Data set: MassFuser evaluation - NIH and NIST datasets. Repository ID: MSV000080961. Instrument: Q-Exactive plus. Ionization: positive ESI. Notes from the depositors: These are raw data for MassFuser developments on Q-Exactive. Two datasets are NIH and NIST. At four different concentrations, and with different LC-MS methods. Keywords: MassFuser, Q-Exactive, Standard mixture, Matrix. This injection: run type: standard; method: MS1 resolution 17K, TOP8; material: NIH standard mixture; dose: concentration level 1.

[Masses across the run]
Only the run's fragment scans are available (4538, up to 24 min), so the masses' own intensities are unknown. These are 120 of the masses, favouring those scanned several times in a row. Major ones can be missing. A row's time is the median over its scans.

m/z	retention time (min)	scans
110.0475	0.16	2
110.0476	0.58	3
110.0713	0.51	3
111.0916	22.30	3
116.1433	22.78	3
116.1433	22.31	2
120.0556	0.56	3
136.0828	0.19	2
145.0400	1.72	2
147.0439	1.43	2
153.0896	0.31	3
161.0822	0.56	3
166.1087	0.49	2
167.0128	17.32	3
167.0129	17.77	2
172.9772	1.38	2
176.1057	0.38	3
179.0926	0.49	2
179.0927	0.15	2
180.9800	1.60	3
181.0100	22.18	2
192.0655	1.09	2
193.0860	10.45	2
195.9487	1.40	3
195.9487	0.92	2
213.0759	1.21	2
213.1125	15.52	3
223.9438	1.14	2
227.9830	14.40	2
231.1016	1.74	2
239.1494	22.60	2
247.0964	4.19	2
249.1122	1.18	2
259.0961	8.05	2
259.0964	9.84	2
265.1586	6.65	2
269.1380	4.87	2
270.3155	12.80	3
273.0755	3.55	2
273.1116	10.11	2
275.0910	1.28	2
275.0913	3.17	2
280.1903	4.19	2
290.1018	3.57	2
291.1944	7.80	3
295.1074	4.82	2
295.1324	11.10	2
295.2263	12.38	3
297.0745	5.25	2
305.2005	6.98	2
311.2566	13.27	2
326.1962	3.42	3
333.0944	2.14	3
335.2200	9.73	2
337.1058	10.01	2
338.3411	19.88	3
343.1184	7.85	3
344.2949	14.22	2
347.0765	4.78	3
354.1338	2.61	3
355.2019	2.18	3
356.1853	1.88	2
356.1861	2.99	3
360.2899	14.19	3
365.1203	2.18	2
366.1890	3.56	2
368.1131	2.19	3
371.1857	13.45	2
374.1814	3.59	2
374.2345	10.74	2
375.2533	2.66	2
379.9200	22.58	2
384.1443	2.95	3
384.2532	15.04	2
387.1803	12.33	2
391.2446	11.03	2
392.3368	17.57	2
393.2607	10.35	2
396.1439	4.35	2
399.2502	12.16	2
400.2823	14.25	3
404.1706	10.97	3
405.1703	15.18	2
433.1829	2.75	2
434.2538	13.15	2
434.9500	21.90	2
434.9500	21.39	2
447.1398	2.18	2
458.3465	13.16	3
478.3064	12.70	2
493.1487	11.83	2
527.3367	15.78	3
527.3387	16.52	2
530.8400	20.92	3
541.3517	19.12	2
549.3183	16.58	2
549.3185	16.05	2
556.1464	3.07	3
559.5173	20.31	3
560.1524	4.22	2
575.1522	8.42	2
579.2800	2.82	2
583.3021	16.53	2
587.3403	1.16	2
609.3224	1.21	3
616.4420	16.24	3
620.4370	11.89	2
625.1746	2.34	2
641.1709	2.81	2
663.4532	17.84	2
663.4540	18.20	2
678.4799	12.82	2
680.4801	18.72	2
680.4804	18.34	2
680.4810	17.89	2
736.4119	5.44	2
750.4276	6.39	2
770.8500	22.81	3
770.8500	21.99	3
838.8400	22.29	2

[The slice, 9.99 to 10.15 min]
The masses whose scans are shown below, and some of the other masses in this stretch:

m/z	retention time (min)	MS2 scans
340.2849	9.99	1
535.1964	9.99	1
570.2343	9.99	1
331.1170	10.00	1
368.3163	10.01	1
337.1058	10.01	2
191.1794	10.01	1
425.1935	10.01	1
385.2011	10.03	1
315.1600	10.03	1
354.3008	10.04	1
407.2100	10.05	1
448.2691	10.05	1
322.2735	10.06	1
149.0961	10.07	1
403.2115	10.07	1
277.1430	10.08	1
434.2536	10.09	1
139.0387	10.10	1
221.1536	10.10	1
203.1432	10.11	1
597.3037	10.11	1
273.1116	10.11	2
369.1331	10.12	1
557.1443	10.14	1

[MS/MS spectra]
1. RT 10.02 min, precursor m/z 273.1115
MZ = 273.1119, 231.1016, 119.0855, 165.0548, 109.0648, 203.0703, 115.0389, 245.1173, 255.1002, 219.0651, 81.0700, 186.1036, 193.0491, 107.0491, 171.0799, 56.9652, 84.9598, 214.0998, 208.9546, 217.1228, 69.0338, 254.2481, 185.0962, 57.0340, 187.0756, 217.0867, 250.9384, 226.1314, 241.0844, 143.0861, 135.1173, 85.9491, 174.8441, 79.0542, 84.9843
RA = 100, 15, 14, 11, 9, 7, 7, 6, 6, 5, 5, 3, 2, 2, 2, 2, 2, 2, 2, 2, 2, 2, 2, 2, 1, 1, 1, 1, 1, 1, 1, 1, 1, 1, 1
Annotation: The ion is C16H17O4+.
Peak assignments:
  273.1119 = precursor
  245.1173 = C15H17O3+ (loss of CO)
  231.1016 = C14H15O3+ (loss of C2H2O)
  219.0651 = C12H11O4+ (loss of C4H6)
  217.1228 = C14H17O2+ (loss of C2O2)
  217.0867 = C13H13O3+ (loss of C3H4O)
  214.0998 = C14H14O2+•
  203.0703 = C12H11O3+ (loss of C4H6O)
  193.0491 = C10H9O4+ (loss of C6H8)
  187.0756 = C12H11O2+ (loss of C4H6O2)
  186.1036 = C13H14O+•
  185.0962 = C13H13O+ (loss of C3H4O3)
  171.0799 = C12H11O+
  165.0548 = C9H9O3+
  143.0861 = C11H11+
  119.0855 = C9H11+
  115.0389 = C5H7O3+
  109.0648 = C7H9O+
  107.0491 = C7H7O+
  81.0700 = C6H9+
  79.0542 = C6H7+
  69.0338 = C4H5O+
  57.0340 = C3H5O+

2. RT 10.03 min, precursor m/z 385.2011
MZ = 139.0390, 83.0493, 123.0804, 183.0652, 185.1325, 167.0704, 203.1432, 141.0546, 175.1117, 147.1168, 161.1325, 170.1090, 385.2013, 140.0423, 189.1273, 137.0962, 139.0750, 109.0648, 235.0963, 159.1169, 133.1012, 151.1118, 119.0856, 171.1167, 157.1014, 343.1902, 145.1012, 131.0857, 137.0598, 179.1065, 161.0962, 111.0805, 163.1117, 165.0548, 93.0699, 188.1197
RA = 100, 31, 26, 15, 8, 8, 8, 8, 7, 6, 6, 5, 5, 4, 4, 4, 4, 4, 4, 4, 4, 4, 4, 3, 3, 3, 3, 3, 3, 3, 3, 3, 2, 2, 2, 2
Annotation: The ion is C23H29O5+.
Peak assignments:
  385.2013 = precursor
  235.0963 = C13H15O4+
  203.1432 = C14H19O+
  189.1273 = C13H17O+
  185.1325 = C14H17+
  183.0652 = C9H11O4+
  175.1117 = C12H15O+
  167.0704 = C9H11O3+
  161.1325 = C12H17+
  147.1168 = C11H15+
  141.0546 = C7H9O3+
  139.0750 = C8H11O2+
  139.0390 = C7H7O3+
  137.0962 = C9H13O+
  123.0804 = C8H11O+
  109.0648 = C7H9O+
  83.0493 = C5H7O+
Chance of each structure:
  COc1cc(=O)oc(C2(C)OC2C(C)=CC(C)=CC2(C)OC(C)C3(C)OC23)c1C as [M+H-H2O]+ 15%
  COc1cc(=O)oc(C(C)=CC(C)(O)C(O)C(C)=CC2(C)OC(C)C3(C)OC23)c1C as [M+H-2H2O]+ 11%
  Norpenicyrone, COc1cc(=O)oc(C(C)(O)C=C(C)C(O)C(C)=CC2(C)OC(C)C3(C)OC23)c1C as [M+H-2H2O]+ 10%
  COc1cc(=O)oc(C(C)(O)C(O)C(C)=CC(C)=CC2(C)OC(C)C3(C)OC23)c1C as [M+H-2H2O]+ 4%
  not listed 60%

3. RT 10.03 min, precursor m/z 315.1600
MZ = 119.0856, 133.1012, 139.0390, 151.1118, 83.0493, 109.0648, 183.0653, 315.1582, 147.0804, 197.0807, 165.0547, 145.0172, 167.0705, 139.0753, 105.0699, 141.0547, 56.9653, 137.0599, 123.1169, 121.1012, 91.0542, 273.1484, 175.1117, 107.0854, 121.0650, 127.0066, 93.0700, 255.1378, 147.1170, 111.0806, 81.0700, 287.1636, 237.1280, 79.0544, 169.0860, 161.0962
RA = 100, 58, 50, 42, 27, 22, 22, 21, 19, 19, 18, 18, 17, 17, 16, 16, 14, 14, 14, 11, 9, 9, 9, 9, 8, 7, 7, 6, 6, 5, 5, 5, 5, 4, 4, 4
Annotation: The ion is C19H23O4+.
Peak assignments:
  315.1582 = precursor
  287.1636 = C18H23O3+ (loss of CO)
  273.1484 = C17H21O3+ (loss of C2H2O)
  255.1378 = C17H19O2+ (loss of C2H4O2)
  237.1280 = C17H17O+ (loss of C2H6O3)
  197.0807 = C10H13O4+
  183.0653 = C9H11O4+
  175.1117 = C12H15O+
  169.0860 = C9H13O3+
  167.0705 = C9H11O3+
  165.0547 = C9H9O3+
  161.0962 = C11H13O+
  151.1118 = C10H15O+
  147.1170 = C11H15+
  147.0804 = C10H11O+
  141.0547 = C7H9O3+
  139.0753 = C8H11O2+
  139.0390 = C7H7O3+
  137.0599 = C8H9O2+
  133.1012 = C10H13+
  123.1169 = C9H15+
  121.1012 = C9H13+
  121.0650 = C8H9O+
  119.0856 = C9H11+
  111.0806 = C7H11O+
  109.0648 = C7H9O+
  107.0854 = C8H11+
  105.0699 = C8H9+
  93.0700 = C7H9+
  91.0542 = C7H7+
  83.0493 = C5H7O+
  81.0700 = C6H9+
  79.0544 = C6H7+

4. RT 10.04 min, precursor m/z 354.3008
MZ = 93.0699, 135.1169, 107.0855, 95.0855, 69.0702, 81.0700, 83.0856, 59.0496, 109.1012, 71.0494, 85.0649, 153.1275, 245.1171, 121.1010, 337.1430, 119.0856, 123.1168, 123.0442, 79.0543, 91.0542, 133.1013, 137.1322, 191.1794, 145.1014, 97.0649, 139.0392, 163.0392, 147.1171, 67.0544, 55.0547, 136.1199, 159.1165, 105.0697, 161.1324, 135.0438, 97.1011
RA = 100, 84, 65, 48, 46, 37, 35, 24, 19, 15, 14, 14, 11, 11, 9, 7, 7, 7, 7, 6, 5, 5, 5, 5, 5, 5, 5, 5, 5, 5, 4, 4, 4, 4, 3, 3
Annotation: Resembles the [M+CH3CN+H]+ spectrum of FA 18:1;O (m/z 340.2846); the precursor differs by +CH2. That gives C19H36O3 ([M+CH3CN+H]+). The scaffold is a hypothesis.
Peak assignments:
  191.1794 = C14H23+
  161.1324 = C12H17+
  159.1165 = C12H15+
  153.1275 = C10H17O+
  147.1171 = C11H15+
  145.1014 = C11H13+
  137.1322 = C10H17+
  135.1169 = C10H15+
  133.1013 = C10H13+
  123.1168 = C9H15+
  121.1010 = C9H13+
  119.0856 = C9H11+
  109.1012 = C8H13+
  107.0855 = C8H11+
  105.0697 = C8H9+
  97.1011 = C7H13+
  97.0649 = C6H9O+
  95.0855 = C7H11+
  93.0699 = C7H9+
  91.0542 = C7H7+
  85.0649 = C5H9O+
  83.0856 = C6H11+
  81.0700 = C6H9+
  79.0543 = C6H7+
  71.0494 = C4H7O+

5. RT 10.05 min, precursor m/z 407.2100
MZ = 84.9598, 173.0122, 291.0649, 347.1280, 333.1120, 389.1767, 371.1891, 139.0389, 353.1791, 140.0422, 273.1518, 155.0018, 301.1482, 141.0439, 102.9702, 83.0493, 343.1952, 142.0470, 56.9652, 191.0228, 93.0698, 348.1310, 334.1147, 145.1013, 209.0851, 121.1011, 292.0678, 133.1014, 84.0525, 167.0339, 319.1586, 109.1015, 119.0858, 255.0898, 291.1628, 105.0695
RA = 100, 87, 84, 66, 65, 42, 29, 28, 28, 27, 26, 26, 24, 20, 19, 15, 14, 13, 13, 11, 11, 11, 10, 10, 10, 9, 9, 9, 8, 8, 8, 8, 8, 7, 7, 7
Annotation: Losses from the precursor: 2 H2O to 371.1891, 3 H2O to 353.1791, CH2O2 + H2O to 343.1952. By mass alone: 145.1013 C11H13+, 139.0389 C7H7O3+, 133.1014 C10H13+, 121.1011 C9H13+, 119.0858 C9H11+, 109.1015 C8H13+, 105.0695 C8H9+, 93.0698 C7H9+, 83.0493 C5H7O+. Formula: undetermined. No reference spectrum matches.

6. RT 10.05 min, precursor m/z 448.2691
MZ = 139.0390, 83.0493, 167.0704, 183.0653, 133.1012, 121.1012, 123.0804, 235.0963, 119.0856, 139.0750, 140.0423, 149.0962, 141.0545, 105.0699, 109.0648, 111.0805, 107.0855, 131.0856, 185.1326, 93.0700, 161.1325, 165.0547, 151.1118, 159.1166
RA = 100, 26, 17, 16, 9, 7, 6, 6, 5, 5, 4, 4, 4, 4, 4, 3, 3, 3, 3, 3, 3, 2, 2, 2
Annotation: Likely formula C25H34O6 ([M+NH4]+, ion C25H38NO6+).
Peak assignments:
  235.0963 = C13H15O4+
  183.0653 = C9H11O4+
  167.0704 = C9H11O3+
  149.0962 = C10H13O+
  141.0545 = C7H9O3+
  139.0750 = C8H11O2+
  139.0390 = C7H7O3+
  133.1012 = C10H13+
  123.0804 = C8H11O+
  121.1012 = C9H13+
  119.0856 = C9H11+
  83.0493 = C5H7O+

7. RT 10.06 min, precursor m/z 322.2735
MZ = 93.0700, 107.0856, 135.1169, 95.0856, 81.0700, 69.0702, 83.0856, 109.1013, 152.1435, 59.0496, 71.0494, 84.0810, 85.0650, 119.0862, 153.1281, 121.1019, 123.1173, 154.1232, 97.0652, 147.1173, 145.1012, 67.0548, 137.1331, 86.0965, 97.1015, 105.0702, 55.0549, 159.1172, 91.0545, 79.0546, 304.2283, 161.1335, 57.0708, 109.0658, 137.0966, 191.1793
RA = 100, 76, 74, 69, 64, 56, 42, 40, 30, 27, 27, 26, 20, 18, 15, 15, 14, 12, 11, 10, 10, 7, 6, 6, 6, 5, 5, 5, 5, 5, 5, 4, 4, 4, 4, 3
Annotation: Ion formula probably C20H36NO2+. This ion alone may not settle the call.
Peak assignments:
  161.1335 = C12H17+
  159.1172 = C12H15+
  154.1232 = C9H16NO+
  153.1281 = C10H17O+
  152.1435 = C10H18N+
  147.1173 = C11H15+
  145.1012 = C11H13+
  137.1331 = C10H17+
  135.1169 = C10H15+
  123.1173 = C9H15+
  121.1019 = C9H13+
  119.0862 = C9H11+
  109.1013 = C8H13+
  107.0856 = C8H11+
  105.0702 = C8H9+
  97.1015 = C7H13+
  97.0652 = C6H9O+
  95.0856 = C7H11+
  93.0700 = C7H9+
  91.0545 = C7H7+
  86.0965 = C5H12N+
  85.0650 = C5H9O+
  84.0810 = C5H10N+
  83.0856 = C6H11+
  81.0700 = C6H9+
  79.0546 = C6H7+
  71.0494 = C4H7O+
  69.0702 = C5H9+
  67.0548 = C5H7+
  59.0496 = C3H7O+
  55.0549 = C4H7+

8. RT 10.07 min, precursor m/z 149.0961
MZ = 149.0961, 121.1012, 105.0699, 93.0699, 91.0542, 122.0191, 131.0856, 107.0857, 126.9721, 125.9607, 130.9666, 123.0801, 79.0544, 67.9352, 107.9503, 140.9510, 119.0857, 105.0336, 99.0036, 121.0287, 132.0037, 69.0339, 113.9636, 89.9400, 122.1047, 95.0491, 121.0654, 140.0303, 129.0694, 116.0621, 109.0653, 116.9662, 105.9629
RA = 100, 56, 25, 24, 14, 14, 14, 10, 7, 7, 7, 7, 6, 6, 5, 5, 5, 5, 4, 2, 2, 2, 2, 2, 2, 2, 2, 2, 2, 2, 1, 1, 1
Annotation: The ion is C10H13O+.
Peak assignments:
  149.0961 = precursor
  131.0856 = C10H11+ (loss of H2O)
  123.0801 = C8H11O+ (loss of C2H2)
  121.1012 = C9H13+ (loss of CO)
  119.0857 = C9H11+ (loss of CH2O)
  107.0857 = C8H11+ (loss of C2H2O)
  105.0699 = C8H9+ (loss of C2H4O)
  105.0336 = C7H5O+ (loss of C3H8)
  93.0699 = C7H9+ (loss of C3H4O)
  91.0542 = C7H7+ (loss of C3H6O)
  79.0544 = C6H7+ (loss of C4H6O)

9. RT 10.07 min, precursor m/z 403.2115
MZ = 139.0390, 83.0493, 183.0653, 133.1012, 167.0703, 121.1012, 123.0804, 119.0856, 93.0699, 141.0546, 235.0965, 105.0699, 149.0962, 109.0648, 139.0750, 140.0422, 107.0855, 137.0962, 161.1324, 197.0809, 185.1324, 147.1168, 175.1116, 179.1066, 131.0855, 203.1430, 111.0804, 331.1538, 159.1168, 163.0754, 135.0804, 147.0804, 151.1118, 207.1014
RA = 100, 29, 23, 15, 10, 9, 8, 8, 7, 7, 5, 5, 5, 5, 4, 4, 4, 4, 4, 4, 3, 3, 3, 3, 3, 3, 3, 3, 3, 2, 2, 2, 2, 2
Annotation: The ion is C23H31O6+. Likely class: Pyrans.
Peak assignments:
  235.0965 = C13H15O4+
  183.0653 = C9H11O4+
  167.0703 = C9H11O3+
  149.0962 = C10H13O+
  141.0546 = C7H9O3+
  139.0750 = C8H11O2+
  139.0390 = C7H7O3+
  133.1012 = C10H13+
  123.0804 = C8H11O+
  121.1012 = C9H13+
  119.0856 = C9H11+
  109.0648 = C7H9O+
  105.0699 = C8H9+
  93.0699 = C7H9+
  83.0493 = C5H7O+

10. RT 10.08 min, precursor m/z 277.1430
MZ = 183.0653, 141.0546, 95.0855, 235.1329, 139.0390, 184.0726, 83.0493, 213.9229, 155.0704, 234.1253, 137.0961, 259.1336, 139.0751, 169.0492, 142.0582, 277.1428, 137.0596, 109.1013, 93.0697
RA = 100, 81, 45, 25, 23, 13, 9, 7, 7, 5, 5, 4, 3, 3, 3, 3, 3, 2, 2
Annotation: The ion is C16H21O4+. Likely class: Pyrans.
Peak assignments:
  277.1428 = precursor
  235.1329 = C14H19O3+ (loss of C2H2O)
  183.0653 = C9H11O4+ (loss of C7H10)
  155.0704 = C8H11O3+
  141.0546 = C7H9O3+
  139.0390 = C7H7O3+
  137.0961 = C9H13O+
  95.0855 = C7H11+
  83.0493 = C5H7O+

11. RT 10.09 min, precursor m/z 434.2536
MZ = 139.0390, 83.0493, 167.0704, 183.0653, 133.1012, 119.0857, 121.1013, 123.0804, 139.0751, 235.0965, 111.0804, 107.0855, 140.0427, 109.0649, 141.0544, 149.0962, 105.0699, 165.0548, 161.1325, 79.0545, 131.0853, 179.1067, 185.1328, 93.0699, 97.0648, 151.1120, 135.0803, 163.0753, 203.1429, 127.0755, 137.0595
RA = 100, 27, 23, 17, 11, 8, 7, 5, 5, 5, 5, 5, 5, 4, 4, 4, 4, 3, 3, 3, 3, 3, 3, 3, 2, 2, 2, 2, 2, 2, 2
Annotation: Likely formula C24H32O6 ([M+NH4]+, ion C24H36NO6+).
Peak assignments:
  235.0965 = C13H15O4+
  183.0653 = C9H11O4+
  167.0704 = C9H11O3+
  149.0962 = C10H13O+
  141.0544 = C7H9O3+
  139.0751 = C8H11O2+
  139.0390 = C7H7O3+
  133.1012 = C10H13+
  123.0804 = C8H11O+
  121.1013 = C9H13+
  119.0857 = C9H11+
  111.0804 = C7H11O+
  109.0649 = C7H9O+
  107.0855 = C8H11+
  83.0493 = C5H7O+
Chance of each structure for C24H32O6 [M+NH4]+:
  Verrucosidin, COc1c(C)c(C2(C)OC2C(C)=CC(C)=CC2(C)OC(C)C3(C)OC23)oc(=O)c1C 21%
  not listed 79%

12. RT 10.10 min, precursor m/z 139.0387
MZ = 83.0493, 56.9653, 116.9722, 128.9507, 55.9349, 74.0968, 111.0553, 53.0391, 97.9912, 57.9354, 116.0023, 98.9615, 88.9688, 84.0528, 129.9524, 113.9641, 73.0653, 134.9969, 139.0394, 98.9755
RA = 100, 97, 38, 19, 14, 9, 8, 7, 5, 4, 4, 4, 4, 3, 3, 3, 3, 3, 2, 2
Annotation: Ion formula probably C7H7O3+. Some main peaks are unassigned, so the spectrum may be mixed.

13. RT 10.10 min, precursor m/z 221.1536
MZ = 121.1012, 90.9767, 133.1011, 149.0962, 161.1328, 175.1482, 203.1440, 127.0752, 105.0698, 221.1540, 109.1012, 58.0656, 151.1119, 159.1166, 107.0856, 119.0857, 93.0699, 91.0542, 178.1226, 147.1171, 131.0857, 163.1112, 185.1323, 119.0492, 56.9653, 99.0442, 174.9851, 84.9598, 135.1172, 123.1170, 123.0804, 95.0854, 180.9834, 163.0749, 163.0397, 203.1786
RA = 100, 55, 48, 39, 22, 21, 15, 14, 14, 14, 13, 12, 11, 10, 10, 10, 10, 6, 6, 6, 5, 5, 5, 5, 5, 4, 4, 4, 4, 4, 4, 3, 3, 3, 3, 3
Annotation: The ion is C14H21O2+.
Peak assignments:
  221.1540 = precursor
  203.1440 = C14H19O+ (loss of H2O)
  185.1323 = C14H17+ (loss of 2 H2O)
  175.1482 = C13H19+ (loss of CH2O2)
  163.1112 = C11H15O+ (loss of C3H6O)
  161.1328 = C12H17+ (loss of C2H4O2)
  159.1166 = C12H15+ (loss of C2H6O2)
  151.1119 = C10H15O+ (loss of C4H6O)
  149.0962 = C10H13O+ (loss of C4H8O)
  147.1171 = C11H15+ (loss of C3H6O2)
  135.1172 = C10H15+ (loss of C4H6O2)
  133.1011 = C10H13+ (loss of C4H8O2)
  131.0857 = C10H11+ (loss of C4H10O2)
  127.0752 = C7H11O2+ (loss of C7H10)
  123.1170 = C9H15+ (loss of C5H6O2)
  121.1012 = C9H13+
  119.0857 = C9H11+
  119.0492 = C8H7O+
  109.1012 = C8H13+
  107.0856 = C8H11+
  105.0698 = C8H9+
  99.0442 = C5H7O2+
  93.0699 = C7H9+
  91.0542 = C7H7+

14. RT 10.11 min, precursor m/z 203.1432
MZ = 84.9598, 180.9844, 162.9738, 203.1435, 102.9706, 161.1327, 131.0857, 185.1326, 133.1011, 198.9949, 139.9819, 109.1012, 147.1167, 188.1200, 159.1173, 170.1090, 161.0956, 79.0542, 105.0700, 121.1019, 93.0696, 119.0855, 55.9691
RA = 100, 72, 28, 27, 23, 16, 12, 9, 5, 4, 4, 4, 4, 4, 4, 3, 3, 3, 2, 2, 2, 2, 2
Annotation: Ion formula probably C14H19O+. Some main peaks are unassigned, so the spectrum may be mixed.

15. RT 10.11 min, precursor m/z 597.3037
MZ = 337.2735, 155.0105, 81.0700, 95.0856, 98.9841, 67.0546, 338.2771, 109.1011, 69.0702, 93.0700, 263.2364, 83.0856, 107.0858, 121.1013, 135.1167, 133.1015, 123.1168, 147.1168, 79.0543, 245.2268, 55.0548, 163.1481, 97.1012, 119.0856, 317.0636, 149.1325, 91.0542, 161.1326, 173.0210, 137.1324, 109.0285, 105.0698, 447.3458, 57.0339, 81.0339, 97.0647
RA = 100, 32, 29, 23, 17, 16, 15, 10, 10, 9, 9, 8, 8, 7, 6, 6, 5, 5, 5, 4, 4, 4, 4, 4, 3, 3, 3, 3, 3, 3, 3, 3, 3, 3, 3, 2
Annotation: Tentatively the lipid LPI 18:2 (C27H49O12P, [M+H]+).
Peak assignments:
  337.2735 = C21H37O3+
  263.2364 = C18H31O+
  245.2268 = C18H29+
  155.0105 = C3H8O5P+
  147.1168 = C11H15+
  135.1167 = C10H15+
  133.1015 = C10H13+
  123.1168 = C9H15+
  121.1013 = C9H13+
  109.1011 = C8H13+
  107.0858 = C8H11+
  98.9841 = H4O4P+
  95.0856 = C7H11+
  93.0700 = C7H9+
  83.0856 = C6H11+
  81.0700 = C6H9+
  79.0543 = C6H7+
  69.0702 = C5H9+
  67.0546 = C5H7+
  55.0548 = C4H7+

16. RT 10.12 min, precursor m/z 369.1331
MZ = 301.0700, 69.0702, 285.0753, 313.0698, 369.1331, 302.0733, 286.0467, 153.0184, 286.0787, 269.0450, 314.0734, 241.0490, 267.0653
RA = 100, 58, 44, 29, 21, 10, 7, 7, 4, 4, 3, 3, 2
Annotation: Likely COc1c(O)cc(-c2coc3cc(O)cc(O)c3c2=O)cc1CC=C(C)C or a close isomer (C21H20O6, [M+H]+). Likely class: Isoflavonoids.
Peak assignments:
  369.1331 = precursor
  313.0698 = C17H13O6+ (loss of C4H8)
  301.0700 = C16H13O6+ (loss of C5H8)
  285.0753 = C16H13O5+ (loss of C5H8O)
  269.0450 = C15H9O5+
  153.0184 = C7H5O4+
  69.0702 = C5H9+
Chance of each structure for C21H20O6 [M+H]+:
  COc1c(O)cc(-c2coc3cc(O)cc(O)c3c2=O)cc1CC=C(C)C 13%
  2'-Deoxypiscerythrone, COc1cc(-c2coc3cc(O)cc(O)c3c2=O)cc(CC=C(C)C)c1O 3%
  not listed 84%

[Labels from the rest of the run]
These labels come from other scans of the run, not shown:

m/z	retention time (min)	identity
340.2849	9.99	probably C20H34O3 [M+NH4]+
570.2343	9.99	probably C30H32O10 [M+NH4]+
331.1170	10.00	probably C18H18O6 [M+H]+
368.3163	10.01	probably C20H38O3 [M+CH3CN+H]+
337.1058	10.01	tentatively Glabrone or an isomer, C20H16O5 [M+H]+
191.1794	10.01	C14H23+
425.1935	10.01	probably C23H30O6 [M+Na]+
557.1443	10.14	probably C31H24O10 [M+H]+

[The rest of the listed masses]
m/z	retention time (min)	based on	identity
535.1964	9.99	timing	probably [M+H-H2O]+ of the molecule that gives 570.2343 (C30H32O10)
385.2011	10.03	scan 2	C23H29O5+
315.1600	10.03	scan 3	C19H23O4+
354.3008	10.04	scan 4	probably C19H36O3 [M+CH3CN+H]+
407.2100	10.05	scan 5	unknown
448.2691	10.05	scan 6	probably C25H34O6 [M+NH4]+
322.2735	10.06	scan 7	tentatively C20H36NO2+
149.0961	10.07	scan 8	C10H13O+
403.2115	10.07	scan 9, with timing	probably [M+H]+ of the molecule that gives 425.1935 (C23H30O6)
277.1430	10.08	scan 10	C16H21O4+
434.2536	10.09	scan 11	probably C24H32O6 [M+NH4]+
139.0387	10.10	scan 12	tentatively C7H7O3+ (the spectrum may be mixed)
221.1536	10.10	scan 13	C14H21O2+
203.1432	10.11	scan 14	tentatively C14H19O+ (the spectrum may be mixed)
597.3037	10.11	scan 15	tentatively LPI 18:2, C27H49O12P [M+H]+
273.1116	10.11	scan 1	C16H17O4+
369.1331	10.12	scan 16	likely COc1c(O)cc(-c2coc3cc(O)cc(O)c3c2=O)cc1CC=C(C)C or an isomer, C21H20O6 [M+H]+

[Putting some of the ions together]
- At 9.99 min, 2 masses probably come from one molecule, C30H32O10: 570.2343 [M+NH4]+ and 535.1964 [M+H-H2O]+.
- At 10.01 min, 2 masses probably come from one molecule, C23H30O6: 425.1935 [M+Na]+ and 403.2115 [M+H]+.